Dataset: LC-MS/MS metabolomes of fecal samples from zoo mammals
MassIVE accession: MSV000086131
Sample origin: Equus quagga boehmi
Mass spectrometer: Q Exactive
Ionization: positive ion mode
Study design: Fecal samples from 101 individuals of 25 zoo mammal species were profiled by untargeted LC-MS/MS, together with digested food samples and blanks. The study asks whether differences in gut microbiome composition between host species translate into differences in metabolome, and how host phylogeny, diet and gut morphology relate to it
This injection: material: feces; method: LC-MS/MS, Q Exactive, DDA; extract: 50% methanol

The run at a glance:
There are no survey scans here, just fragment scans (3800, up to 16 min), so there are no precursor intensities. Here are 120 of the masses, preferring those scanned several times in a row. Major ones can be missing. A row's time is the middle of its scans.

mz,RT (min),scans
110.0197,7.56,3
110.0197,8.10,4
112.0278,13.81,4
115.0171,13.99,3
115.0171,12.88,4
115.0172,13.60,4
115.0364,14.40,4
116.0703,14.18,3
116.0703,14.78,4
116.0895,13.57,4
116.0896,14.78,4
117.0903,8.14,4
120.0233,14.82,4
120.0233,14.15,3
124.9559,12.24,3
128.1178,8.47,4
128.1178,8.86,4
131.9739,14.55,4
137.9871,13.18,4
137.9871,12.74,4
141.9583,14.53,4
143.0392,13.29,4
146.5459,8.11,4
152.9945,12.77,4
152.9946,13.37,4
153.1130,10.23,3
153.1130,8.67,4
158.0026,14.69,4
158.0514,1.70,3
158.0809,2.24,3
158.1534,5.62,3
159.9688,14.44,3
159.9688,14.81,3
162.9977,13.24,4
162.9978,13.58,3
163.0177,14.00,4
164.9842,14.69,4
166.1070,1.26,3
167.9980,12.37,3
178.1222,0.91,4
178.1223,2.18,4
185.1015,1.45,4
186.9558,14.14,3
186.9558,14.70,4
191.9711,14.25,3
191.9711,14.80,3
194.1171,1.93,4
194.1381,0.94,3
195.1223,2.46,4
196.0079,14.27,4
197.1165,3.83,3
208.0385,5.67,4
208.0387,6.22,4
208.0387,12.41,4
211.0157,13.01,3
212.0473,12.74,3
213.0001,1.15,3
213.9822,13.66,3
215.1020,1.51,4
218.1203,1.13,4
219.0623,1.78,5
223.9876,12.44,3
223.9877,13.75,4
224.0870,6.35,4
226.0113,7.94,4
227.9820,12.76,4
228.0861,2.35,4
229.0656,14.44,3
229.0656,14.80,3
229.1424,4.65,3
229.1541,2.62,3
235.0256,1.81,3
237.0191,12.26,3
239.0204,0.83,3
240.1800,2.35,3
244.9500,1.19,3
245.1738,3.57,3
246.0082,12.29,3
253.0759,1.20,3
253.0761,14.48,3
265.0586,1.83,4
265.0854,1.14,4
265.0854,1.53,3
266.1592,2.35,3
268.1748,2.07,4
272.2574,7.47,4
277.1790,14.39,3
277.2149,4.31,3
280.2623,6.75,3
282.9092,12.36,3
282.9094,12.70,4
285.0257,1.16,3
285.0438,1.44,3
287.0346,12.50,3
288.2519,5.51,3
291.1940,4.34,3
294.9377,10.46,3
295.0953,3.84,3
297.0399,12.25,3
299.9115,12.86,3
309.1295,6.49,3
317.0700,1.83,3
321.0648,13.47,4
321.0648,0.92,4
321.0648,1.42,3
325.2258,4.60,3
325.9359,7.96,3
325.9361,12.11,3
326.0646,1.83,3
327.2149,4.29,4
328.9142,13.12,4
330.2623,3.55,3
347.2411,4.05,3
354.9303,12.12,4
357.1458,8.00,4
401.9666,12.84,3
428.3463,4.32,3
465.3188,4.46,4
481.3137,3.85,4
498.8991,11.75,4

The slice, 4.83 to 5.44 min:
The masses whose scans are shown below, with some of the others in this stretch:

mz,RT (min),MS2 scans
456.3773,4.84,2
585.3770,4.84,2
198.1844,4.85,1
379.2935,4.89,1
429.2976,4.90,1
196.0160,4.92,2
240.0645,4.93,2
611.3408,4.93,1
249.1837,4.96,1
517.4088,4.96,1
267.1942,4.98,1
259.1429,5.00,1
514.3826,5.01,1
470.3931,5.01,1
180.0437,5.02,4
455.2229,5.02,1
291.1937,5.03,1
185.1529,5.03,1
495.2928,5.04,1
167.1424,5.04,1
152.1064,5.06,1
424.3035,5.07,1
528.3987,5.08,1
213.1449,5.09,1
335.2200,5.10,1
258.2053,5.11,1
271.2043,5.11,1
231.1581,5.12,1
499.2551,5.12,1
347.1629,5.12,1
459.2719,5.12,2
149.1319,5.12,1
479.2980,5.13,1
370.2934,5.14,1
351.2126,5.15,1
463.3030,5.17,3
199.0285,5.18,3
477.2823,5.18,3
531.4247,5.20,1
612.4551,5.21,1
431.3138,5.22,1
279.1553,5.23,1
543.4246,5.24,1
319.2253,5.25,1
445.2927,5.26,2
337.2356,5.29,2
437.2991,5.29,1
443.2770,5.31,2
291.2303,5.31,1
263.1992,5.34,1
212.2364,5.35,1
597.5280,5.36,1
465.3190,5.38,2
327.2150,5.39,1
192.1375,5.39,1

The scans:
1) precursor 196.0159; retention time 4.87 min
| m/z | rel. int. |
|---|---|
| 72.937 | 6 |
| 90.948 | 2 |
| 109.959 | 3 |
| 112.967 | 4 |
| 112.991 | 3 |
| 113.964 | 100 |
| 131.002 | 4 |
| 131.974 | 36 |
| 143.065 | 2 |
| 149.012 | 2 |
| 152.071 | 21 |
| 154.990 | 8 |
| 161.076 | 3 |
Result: Probably not a sample metabolite as such: iron adduct ion, FeC6H10N3O+.

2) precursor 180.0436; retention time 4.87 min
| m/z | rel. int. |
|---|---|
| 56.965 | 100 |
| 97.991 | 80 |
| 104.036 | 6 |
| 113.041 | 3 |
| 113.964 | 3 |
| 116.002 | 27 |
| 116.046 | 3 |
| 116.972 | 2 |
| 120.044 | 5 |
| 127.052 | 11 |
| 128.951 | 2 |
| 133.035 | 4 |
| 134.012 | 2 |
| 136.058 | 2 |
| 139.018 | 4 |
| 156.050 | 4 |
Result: Probably not a sample metabolite as such: calcium adduct ion, CaC6H10N3O+.

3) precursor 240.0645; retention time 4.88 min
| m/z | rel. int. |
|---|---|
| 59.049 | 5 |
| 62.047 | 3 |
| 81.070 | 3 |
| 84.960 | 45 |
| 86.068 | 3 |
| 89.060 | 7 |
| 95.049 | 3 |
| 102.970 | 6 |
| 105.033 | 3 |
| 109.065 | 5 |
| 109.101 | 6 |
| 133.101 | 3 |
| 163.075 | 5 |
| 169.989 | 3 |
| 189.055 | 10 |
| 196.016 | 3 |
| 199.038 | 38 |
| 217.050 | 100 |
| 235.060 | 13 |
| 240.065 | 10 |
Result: Probably not a sample metabolite as such: calcium adduct ion, CaC8H14N3O3+.

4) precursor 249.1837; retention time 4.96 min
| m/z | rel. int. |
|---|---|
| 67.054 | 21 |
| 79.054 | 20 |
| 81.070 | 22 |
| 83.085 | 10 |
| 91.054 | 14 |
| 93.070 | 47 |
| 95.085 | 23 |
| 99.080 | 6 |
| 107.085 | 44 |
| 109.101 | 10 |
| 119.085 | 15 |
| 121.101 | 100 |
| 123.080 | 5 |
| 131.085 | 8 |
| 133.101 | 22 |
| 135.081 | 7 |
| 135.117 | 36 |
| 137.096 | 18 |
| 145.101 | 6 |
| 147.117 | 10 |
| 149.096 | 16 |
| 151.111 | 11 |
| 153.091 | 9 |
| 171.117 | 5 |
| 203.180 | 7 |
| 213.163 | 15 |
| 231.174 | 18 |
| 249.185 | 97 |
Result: The ion is C16H25O2+.
Peaks: 67.054 = C5H7+; 79.054 = C6H7+; 81.070 = C6H9+; 83.085 = C6H11+; 91.054 = C7H7+; 93.070 = C7H9+; 95.085 = C7H11+; 99.080 = C6H11O+; 107.085 = C8H11+; 109.101 = C8H13+; 119.085 = C9H11+; 121.101 = C9H13+; 123.080 = C8H11O+; 131.085 = C10H11+; 133.101 = C10H13+; 135.081 = C9H11O+; 135.117 = C10H15+; 137.096 = C9H13O+; 145.101 = C11H13+; 147.117 = C11H15+; 149.096 = C10H13O+; 151.111 = C10H15O+; 153.091 = C9H13O2+; 171.117 = C13H15+; 203.180 = C15H23+; 213.163 = C16H21+; 231.174 = C16H23O+; 249.185 = C16H25O2+ (precursor)

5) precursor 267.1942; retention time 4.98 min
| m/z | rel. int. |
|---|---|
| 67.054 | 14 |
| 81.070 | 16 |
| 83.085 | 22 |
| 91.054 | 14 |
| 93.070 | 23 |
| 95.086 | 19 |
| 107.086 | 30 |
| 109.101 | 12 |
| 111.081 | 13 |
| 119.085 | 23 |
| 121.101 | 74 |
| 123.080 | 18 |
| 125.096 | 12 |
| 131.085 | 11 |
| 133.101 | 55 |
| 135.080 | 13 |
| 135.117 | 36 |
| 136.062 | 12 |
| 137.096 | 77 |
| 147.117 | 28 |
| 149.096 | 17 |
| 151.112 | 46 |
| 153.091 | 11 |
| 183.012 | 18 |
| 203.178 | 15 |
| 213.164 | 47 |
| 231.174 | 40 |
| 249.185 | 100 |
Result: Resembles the [M+H-2H2O]+ spectrum of FA 18:2;O3 (m/z 293.2111); the precursor differs by -C2H2. 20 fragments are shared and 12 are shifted. Ion formula C16H27O3+. Treat the relationship as a lead only.
Peaks: 67.054 = C5H7+; 81.070 = C6H9+; 83.085 = C6H11+; 91.054 = C7H7+; 93.070 = C7H9+; 95.086 = C7H11+; 107.086 = C8H11+; 109.101 = C8H13+; 111.081 = C7H11O+; 119.085 = C9H11+; 121.101 = C9H13+; 123.080 = C8H11O+; 125.096 = C8H13O+; 131.085 = C10H11+; 133.101 = C10H13+; 135.080 = C9H11O+; 135.117 = C10H15+; 137.096 = C9H13O+; 147.117 = C11H15+; 149.096 = C10H13O+; 151.112 = C10H15O+; 203.178 = C15H23+; 213.164 = C16H21+; 231.174 = C16H23O+; 249.185 = C16H25O2+

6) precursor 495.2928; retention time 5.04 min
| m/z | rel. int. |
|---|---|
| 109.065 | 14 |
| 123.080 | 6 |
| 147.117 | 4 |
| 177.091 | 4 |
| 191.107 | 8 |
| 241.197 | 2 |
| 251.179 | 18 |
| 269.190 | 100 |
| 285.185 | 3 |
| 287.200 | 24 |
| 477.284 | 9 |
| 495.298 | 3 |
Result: Ion formula probably C27H43O8+.
Peaks: 109.065 = C7H9O+; 123.080 = C8H11O+; 191.107 = C12H15O2+; 251.179 = C19H23+; 269.190 = C19H25O+; 287.200 = C19H27O2+; 477.284 = C27H41O7+; 495.298 = C27H43O8+ (precursor)

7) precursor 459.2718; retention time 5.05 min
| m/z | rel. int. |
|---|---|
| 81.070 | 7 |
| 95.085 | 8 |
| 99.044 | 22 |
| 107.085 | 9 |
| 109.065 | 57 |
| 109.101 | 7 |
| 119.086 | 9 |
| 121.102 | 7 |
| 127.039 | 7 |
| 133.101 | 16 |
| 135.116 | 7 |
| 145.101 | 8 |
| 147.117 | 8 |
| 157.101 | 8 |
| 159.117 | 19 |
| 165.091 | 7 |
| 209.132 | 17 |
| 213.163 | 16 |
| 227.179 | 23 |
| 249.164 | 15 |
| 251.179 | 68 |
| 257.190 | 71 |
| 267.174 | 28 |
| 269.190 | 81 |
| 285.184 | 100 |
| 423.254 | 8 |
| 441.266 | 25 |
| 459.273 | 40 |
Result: The ion is C27H39O6+.
Peaks: 81.070 = C6H9+; 95.085 = C7H11+; 99.044 = C5H7O2+; 107.085 = C8H11+; 109.065 = C7H9O+; 109.101 = C8H13+; 119.086 = C9H11+; 121.102 = C9H13+; 127.039 = C6H7O3+; 133.101 = C10H13+; 135.116 = C10H15+; 145.101 = C11H13+; 147.117 = C11H15+; 157.101 = C12H13+; 159.117 = C12H15+; 165.091 = C10H13O2+; 209.132 = C16H17+; 213.163 = C16H21+; 227.179 = C17H23+; 249.164 = C19H21+; 251.179 = C19H23+; 257.190 = C18H25O+; 267.174 = C19H23O+; 269.190 = C19H25O+; 285.184 = C19H25O2+; 423.254 = C27H35O4+; 459.273 = C27H39O6+ (precursor)

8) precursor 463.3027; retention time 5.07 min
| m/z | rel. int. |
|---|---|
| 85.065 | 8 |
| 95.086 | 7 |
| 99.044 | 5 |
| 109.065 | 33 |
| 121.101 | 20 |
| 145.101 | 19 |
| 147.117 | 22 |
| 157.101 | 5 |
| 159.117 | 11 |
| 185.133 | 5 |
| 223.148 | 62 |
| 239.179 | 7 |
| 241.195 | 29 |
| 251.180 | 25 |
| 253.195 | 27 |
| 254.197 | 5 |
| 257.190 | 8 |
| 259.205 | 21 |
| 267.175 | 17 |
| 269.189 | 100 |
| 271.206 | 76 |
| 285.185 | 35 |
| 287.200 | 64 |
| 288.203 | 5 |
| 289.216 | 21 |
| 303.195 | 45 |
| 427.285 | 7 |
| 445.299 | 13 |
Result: The ion is C27H43O6+.
Peaks: 85.065 = C5H9O+; 95.086 = C7H11+; 99.044 = C5H7O2+; 109.065 = C7H9O+; 121.101 = C9H13+; 145.101 = C11H13+; 147.117 = C11H15+; 157.101 = C12H13+; 159.117 = C12H15+; 185.133 = C14H17+; 223.148 = C17H19+; 239.179 = C18H23+; 241.195 = C18H25+; 251.180 = C19H23+; 253.195 = C19H25+; 257.190 = C18H25O+; 259.205 = C18H27O+; 269.189 = C19H25O+; 271.206 = C19H27O+; 285.185 = C19H25O2+; 287.200 = C19H27O2+; 289.216 = C19H29O2+; 303.195 = C19H27O3+; 427.285 = C27H39O4+

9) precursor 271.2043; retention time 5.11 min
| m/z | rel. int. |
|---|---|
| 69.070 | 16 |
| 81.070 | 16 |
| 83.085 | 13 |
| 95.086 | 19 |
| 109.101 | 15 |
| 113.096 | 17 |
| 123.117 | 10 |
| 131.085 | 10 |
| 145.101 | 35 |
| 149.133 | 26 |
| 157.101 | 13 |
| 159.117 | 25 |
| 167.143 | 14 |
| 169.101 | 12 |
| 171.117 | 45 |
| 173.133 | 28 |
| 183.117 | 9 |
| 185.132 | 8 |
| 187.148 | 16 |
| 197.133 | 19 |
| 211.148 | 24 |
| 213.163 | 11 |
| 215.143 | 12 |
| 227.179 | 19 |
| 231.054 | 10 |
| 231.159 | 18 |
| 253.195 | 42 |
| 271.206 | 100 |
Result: The ion is C19H27O+.
Peaks: 69.070 = C5H9+; 81.070 = C6H9+; 83.085 = C6H11+; 95.086 = C7H11+; 109.101 = C8H13+; 113.096 = C7H13O+; 123.117 = C9H15+; 131.085 = C10H11+; 145.101 = C11H13+; 149.133 = C11H17+; 157.101 = C12H13+; 159.117 = C12H15+; 167.143 = C11H19O+; 169.101 = C13H13+; 171.117 = C13H15+; 173.133 = C13H17+; 183.117 = C14H15+; 185.132 = C14H17+; 187.148 = C14H19+; 197.133 = C15H17+; 211.148 = C16H19+; 213.163 = C16H21+; 215.143 = C15H19O+; 227.179 = C17H23+; 253.195 = C19H25+; 271.206 = C19H27O+ (precursor)

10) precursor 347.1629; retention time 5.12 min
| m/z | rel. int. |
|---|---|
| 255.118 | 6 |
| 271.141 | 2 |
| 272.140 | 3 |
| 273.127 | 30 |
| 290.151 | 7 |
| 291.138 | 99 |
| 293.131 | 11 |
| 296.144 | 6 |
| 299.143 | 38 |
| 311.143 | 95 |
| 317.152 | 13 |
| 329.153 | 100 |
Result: Level 4: C23H23O3+.
Peaks: 273.127 = C20H17O+; 291.138 = C20H19O2+; 299.143 = C22H19O+; 311.143 = C23H19O+; 329.153 = C23H21O2+

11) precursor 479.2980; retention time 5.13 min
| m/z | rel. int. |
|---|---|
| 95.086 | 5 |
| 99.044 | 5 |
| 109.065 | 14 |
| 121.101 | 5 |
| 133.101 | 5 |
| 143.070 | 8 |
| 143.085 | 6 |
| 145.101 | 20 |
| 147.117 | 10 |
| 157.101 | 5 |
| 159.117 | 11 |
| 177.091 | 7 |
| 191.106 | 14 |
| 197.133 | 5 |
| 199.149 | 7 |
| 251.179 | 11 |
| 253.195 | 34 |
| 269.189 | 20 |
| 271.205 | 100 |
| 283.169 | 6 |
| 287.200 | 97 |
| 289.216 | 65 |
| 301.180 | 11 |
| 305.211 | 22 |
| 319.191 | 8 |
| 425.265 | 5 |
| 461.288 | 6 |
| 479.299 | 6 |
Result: The ion is C27H43O7+.
Peaks: 95.086 = C7H11+; 99.044 = C5H7O2+; 109.065 = C7H9O+; 121.101 = C9H13+; 133.101 = C10H13+; 143.070 = C7H11O3+; 143.085 = C11H11+; 145.101 = C11H13+; 147.117 = C11H15+; 157.101 = C12H13+; 159.117 = C12H15+; 177.091 = C11H13O2+; 191.106 = C12H15O2+; 197.133 = C15H17+; 199.149 = C15H19+; 251.179 = C19H23+; 253.195 = C19H25+; 269.189 = C19H25O+; 271.205 = C19H27O+; 287.200 = C19H27O2+; 289.216 = C19H29O2+; 301.180 = C19H25O3+; 305.211 = C19H29O3+; 319.191 = C19H27O4+; 461.288 = C27H41O6+; 479.299 = C27H43O7+ (precursor)

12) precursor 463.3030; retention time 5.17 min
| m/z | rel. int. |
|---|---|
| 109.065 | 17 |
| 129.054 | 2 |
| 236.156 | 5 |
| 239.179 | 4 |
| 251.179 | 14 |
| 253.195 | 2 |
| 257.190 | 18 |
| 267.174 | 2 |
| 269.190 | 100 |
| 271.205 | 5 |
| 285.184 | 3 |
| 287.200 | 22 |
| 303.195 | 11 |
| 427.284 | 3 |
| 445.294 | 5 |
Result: The ion is C27H43O6+.
Peaks: 109.065 = C7H9O+; 239.179 = C18H23+; 251.179 = C19H23+; 257.190 = C18H25O+; 269.190 = C19H25O+; 271.205 = C19H27O+; 287.200 = C19H27O2+; 303.195 = C19H27O3+; 445.294 = C27H41O5+

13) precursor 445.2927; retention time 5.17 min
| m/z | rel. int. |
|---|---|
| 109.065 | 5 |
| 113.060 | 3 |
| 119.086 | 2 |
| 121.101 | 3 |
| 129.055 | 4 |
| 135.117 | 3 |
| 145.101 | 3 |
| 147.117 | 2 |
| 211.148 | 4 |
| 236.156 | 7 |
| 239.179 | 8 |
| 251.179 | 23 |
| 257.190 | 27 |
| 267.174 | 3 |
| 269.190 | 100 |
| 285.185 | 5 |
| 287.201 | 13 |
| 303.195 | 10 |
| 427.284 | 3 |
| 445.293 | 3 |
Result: The ion is C27H41O5+.
Peaks: 109.065 = C7H9O+; 129.055 = C6H9O3+; 211.148 = C16H19+; 239.179 = C18H23+; 251.179 = C19H23+; 257.190 = C18H25O+; 269.190 = C19H25O+; 285.185 = C19H25O2+; 287.201 = C19H27O2+; 303.195 = C19H27O3+; 445.293 = C27H41O5+ (precursor)

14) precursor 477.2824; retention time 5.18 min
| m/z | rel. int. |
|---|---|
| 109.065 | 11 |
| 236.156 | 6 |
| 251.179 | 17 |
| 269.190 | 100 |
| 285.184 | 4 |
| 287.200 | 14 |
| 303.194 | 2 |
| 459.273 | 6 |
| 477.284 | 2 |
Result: Ion formula probably C27H41O7+.
Peaks: 109.065 = C7H9O+; 251.179 = C19H23+; 269.190 = C19H25O+; 287.200 = C19H27O2+; 459.273 = C27H39O6+; 477.284 = C27H41O7+ (precursor)

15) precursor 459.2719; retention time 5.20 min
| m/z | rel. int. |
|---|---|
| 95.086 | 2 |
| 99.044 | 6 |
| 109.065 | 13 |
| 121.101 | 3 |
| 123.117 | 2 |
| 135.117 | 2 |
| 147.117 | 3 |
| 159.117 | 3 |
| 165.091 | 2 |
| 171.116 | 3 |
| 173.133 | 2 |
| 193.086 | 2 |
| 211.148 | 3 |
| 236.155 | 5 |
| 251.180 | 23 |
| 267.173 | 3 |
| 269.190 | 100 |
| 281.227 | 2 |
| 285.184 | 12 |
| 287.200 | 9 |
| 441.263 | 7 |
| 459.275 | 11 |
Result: The ion is C27H39O6+. Class: Steroids and steroid derivatives.
Peaks: 99.044 = C5H7O2+; 109.065 = C7H9O+; 251.180 = C19H23+; 269.190 = C19H25O+; 285.184 = C19H25O2+; 287.200 = C19H27O2+; 441.263 = C27H37O5+; 459.275 = C27H39O6+ (precursor)

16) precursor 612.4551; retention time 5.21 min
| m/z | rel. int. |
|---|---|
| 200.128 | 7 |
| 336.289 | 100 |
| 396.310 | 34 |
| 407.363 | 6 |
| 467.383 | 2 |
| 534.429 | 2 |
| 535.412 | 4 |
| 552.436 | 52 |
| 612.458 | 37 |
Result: Tentative formulas, best first: C33H62N3O7+ 0.35. Mass differences fit C2H4O2 to 552.436.

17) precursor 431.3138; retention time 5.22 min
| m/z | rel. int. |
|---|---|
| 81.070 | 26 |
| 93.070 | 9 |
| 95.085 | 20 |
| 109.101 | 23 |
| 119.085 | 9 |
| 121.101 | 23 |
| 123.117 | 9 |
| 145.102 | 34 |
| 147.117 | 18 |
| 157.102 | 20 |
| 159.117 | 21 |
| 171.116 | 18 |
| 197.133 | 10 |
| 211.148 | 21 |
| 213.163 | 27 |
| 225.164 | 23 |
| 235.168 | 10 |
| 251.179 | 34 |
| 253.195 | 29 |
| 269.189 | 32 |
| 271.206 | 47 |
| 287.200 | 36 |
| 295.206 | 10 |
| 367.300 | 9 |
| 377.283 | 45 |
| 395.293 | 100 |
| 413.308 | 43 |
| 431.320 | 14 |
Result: The ion is C27H43O4+. Class: Steroids and steroid derivatives.
Peaks: 81.070 = C6H9+; 93.070 = C7H9+; 95.085 = C7H11+; 109.101 = C8H13+; 119.085 = C9H11+; 121.101 = C9H13+; 123.117 = C9H15+; 145.102 = C11H13+; 147.117 = C11H15+; 157.102 = C12H13+; 159.117 = C12H15+; 171.116 = C13H15+; 197.133 = C15H17+; 211.148 = C16H19+; 213.163 = C16H21+; 225.164 = C17H21+; 253.195 = C19H25+; 269.189 = C19H25O+; 271.206 = C19H27O+; 287.200 = C19H27O2+; 367.300 = C26H39O+; 377.283 = C27H37O+; 395.293 = C27H39O2+; 431.320 = C27H43O4+ (precursor)

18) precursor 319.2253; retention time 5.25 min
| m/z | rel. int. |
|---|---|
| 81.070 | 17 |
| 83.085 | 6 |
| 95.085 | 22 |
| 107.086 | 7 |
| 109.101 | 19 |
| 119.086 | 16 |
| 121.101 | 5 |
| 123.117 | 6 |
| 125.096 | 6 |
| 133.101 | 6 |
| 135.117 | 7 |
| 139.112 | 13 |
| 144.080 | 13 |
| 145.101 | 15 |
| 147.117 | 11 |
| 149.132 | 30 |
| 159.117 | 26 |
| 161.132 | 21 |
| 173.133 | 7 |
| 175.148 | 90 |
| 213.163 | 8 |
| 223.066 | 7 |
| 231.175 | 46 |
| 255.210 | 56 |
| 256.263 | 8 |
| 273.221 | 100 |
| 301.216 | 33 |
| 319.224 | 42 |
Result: The ion is C20H31O3+.
Peaks: 81.070 = C6H9+; 83.085 = C6H11+; 95.085 = C7H11+; 107.086 = C8H11+; 109.101 = C8H13+; 119.086 = C9H11+; 121.101 = C9H13+; 123.117 = C9H15+; 125.096 = C8H13O+; 133.101 = C10H13+; 135.117 = C10H15+; 139.112 = C9H15O+; 145.101 = C11H13+; 147.117 = C11H15+; 149.132 = C11H17+; 159.117 = C12H15+; 161.132 = C12H17+; 173.133 = C13H17+; 175.148 = C13H19+; 213.163 = C16H21+; 231.175 = C16H23O+; 255.210 = C19H27+; 273.221 = C19H29O+; 301.216 = C20H29O2+; 319.224 = C20H31O3+ (precursor)

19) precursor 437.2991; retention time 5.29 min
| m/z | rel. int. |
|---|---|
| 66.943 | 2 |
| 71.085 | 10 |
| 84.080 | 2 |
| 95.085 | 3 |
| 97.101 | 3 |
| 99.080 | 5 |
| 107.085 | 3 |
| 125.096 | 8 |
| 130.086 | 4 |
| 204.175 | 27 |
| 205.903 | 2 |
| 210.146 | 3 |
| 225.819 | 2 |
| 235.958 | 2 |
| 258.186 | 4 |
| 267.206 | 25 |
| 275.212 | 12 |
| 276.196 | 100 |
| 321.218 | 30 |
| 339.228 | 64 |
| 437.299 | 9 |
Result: The ion is C24H41N2O5+.
Peaks: 71.085 = C5H11+; 99.080 = C6H11O+; 125.096 = C8H13O+; 204.175 = C14H22N+; 267.206 = C15H27N2O2+; 275.212 = C17H27N2O+; 276.196 = C17H26NO2+; 321.218 = C18H29N2O3+; 339.228 = C18H31N2O4+; 437.299 = C24H41N2O5+ (precursor)

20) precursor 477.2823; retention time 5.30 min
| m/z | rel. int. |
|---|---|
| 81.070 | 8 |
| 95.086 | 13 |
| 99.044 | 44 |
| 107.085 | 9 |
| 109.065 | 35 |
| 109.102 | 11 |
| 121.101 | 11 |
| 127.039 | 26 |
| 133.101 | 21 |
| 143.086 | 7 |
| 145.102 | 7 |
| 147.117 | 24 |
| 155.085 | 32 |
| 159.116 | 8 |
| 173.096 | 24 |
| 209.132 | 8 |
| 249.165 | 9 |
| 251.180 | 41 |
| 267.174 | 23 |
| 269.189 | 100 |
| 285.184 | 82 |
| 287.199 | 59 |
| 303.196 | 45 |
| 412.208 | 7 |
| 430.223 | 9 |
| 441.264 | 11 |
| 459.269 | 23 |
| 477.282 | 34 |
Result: Ion formula probably C27H41O7+.
Peaks: 81.070 = C6H9+; 95.086 = C7H11+; 99.044 = C5H7O2+; 107.085 = C8H11+; 109.065 = C7H9O+; 109.102 = C8H13+; 121.101 = C9H13+; 127.039 = C6H7O3+; 133.101 = C10H13+; 143.086 = C11H11+; 145.102 = C11H13+; 147.117 = C11H15+; 155.085 = C12H11+; 159.116 = C12H15+; 173.096 = C12H13O+; 209.132 = C16H17+; 251.180 = C19H23+; 267.174 = C19H23O+; 269.189 = C19H25O+; 285.184 = C19H25O2+; 287.199 = C19H27O2+; 303.196 = C19H27O3+; 441.264 = C27H37O5+; 477.282 = C27H41O7+ (precursor)

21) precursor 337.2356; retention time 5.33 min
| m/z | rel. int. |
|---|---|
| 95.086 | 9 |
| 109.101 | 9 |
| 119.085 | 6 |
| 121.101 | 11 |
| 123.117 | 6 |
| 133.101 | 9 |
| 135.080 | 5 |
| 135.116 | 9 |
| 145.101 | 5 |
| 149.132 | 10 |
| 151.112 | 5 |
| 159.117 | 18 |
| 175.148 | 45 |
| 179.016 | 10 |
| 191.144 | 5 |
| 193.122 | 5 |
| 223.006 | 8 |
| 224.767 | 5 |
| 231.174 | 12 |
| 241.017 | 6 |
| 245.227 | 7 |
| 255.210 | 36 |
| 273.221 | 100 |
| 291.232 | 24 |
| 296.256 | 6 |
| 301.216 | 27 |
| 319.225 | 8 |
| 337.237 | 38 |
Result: The ion is C20H33O4+.
Peaks: 95.086 = C7H11+; 109.101 = C8H13+; 119.085 = C9H11+; 121.101 = C9H13+; 123.117 = C9H15+; 133.101 = C10H13+; 135.080 = C9H11O+; 135.116 = C10H15+; 145.101 = C11H13+; 149.132 = C11H17+; 151.112 = C10H15O+; 159.117 = C12H15+; 175.148 = C13H19+; 193.122 = C12H17O2+; 231.174 = C16H23O+; 245.227 = C18H29+; 255.210 = C19H27+; 273.221 = C19H29O+; 291.232 = C19H31O2+; 301.216 = C20H29O2+; 337.237 = C20H33O4+ (precursor)

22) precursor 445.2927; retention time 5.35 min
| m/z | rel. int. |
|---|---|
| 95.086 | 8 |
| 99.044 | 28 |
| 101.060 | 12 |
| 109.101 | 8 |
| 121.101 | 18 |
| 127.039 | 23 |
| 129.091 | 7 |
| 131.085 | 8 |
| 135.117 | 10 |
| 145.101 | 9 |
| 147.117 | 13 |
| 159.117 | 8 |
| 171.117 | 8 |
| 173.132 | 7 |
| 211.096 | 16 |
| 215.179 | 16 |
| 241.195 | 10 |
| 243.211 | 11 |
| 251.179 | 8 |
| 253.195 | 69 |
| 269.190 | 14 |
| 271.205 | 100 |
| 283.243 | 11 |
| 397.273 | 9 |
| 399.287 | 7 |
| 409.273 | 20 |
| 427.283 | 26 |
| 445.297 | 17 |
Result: The ion is C27H41O5+. Class: Steroids and steroid derivatives.
Peaks: 95.086 = C7H11+; 99.044 = C5H7O2+; 101.060 = C5H9O2+; 109.101 = C8H13+; 121.101 = C9H13+; 127.039 = C6H7O3+; 129.091 = C7H13O2+; 131.085 = C10H11+; 135.117 = C10H15+; 145.101 = C11H13+; 147.117 = C11H15+; 159.117 = C12H15+; 171.117 = C13H15+; 173.132 = C13H17+; 211.096 = C11H15O4+; 215.179 = C16H23+; 241.195 = C18H25+; 243.211 = C18H27+; 251.179 = C19H23+; 253.195 = C19H25+; 269.190 = C19H25O+; 271.205 = C19H27O+; 283.243 = C21H31+; 397.273 = C26H37O3+; 409.273 = C27H37O3+; 427.283 = C27H39O4+; 445.297 = C27H41O5+ (precursor)

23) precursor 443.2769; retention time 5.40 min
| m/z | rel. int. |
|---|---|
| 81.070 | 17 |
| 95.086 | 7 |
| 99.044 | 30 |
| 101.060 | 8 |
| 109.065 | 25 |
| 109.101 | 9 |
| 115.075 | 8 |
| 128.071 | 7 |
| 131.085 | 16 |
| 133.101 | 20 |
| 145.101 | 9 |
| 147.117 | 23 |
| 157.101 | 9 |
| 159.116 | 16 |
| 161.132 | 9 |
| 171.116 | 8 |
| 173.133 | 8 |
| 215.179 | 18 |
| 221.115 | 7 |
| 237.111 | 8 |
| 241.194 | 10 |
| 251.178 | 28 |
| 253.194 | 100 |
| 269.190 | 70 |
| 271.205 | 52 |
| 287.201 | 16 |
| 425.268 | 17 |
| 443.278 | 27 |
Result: The ion is C27H39O5+. Class: Steroids and steroid derivatives.
Peaks: 81.070 = C6H9+; 95.086 = C7H11+; 99.044 = C5H7O2+; 101.060 = C5H9O2+; 109.065 = C7H9O+; 109.101 = C8H13+; 115.075 = C6H11O2+; 131.085 = C10H11+; 133.101 = C10H13+; 145.101 = C11H13+; 147.117 = C11H15+; 157.101 = C12H13+; 159.116 = C12H15+; 161.132 = C12H17+; 171.116 = C13H15+; 173.133 = C13H17+; 215.179 = C16H23+; 237.111 = C13H17O4+; 241.194 = C18H25+; 253.194 = C19H25+; 269.190 = C19H25O+; 271.205 = C19H27O+; 287.201 = C19H27O2+; 425.268 = C27H37O4+; 443.278 = C27H39O5+ (precursor)

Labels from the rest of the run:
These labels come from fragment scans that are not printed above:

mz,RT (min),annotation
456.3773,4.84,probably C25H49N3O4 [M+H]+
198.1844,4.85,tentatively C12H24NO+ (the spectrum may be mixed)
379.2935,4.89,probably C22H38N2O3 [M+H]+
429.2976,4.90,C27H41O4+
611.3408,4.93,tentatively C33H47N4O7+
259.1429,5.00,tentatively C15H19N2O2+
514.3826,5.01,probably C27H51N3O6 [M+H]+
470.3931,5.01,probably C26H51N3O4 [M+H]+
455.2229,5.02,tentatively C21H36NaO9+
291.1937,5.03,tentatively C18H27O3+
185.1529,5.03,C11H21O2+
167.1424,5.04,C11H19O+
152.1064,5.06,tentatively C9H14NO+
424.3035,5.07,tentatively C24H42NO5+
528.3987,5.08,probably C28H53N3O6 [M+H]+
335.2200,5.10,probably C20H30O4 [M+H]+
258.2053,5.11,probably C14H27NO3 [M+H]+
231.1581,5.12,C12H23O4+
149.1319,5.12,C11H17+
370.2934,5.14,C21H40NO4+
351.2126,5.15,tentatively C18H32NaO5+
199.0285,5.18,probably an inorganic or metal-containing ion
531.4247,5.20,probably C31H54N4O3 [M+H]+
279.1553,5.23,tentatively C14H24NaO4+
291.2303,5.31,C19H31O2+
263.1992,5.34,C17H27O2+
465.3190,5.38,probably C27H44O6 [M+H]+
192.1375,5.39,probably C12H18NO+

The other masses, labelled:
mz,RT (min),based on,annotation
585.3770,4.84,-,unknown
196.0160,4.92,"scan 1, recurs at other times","probably an iron adduct ion (perhaps background, or a peak's tail)"
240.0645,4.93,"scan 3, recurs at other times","probably a calcium adduct ion (perhaps background, or a peak's tail)"
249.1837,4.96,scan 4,C16H25O2+
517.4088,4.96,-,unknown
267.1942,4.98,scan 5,C16H27O3+
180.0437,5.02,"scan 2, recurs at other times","probably a calcium adduct ion (perhaps background, or a peak's tail)"
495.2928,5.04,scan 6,tentatively C27H43O8+
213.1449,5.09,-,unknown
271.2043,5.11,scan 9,C19H27O+
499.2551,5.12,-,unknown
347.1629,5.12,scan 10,C23H23O3+
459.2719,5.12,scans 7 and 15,C27H39O6+
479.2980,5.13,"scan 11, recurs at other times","C27H43O7+ (perhaps background, or a peak's tail)"
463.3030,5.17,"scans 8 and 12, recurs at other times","C27H43O6+ (perhaps background, or a peak's tail)"
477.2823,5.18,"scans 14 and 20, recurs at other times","tentatively C27H41O7+ (perhaps background, or a peak's tail)"
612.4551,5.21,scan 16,unknown
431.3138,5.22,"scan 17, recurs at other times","C27H43O4+ (perhaps background, or a peak's tail)"
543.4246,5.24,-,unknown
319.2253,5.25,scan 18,C20H31O3+
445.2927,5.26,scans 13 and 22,C27H41O5+
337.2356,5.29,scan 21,C20H33O4+
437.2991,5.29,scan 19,C24H41N2O5+
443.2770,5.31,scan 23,C27H39O5+
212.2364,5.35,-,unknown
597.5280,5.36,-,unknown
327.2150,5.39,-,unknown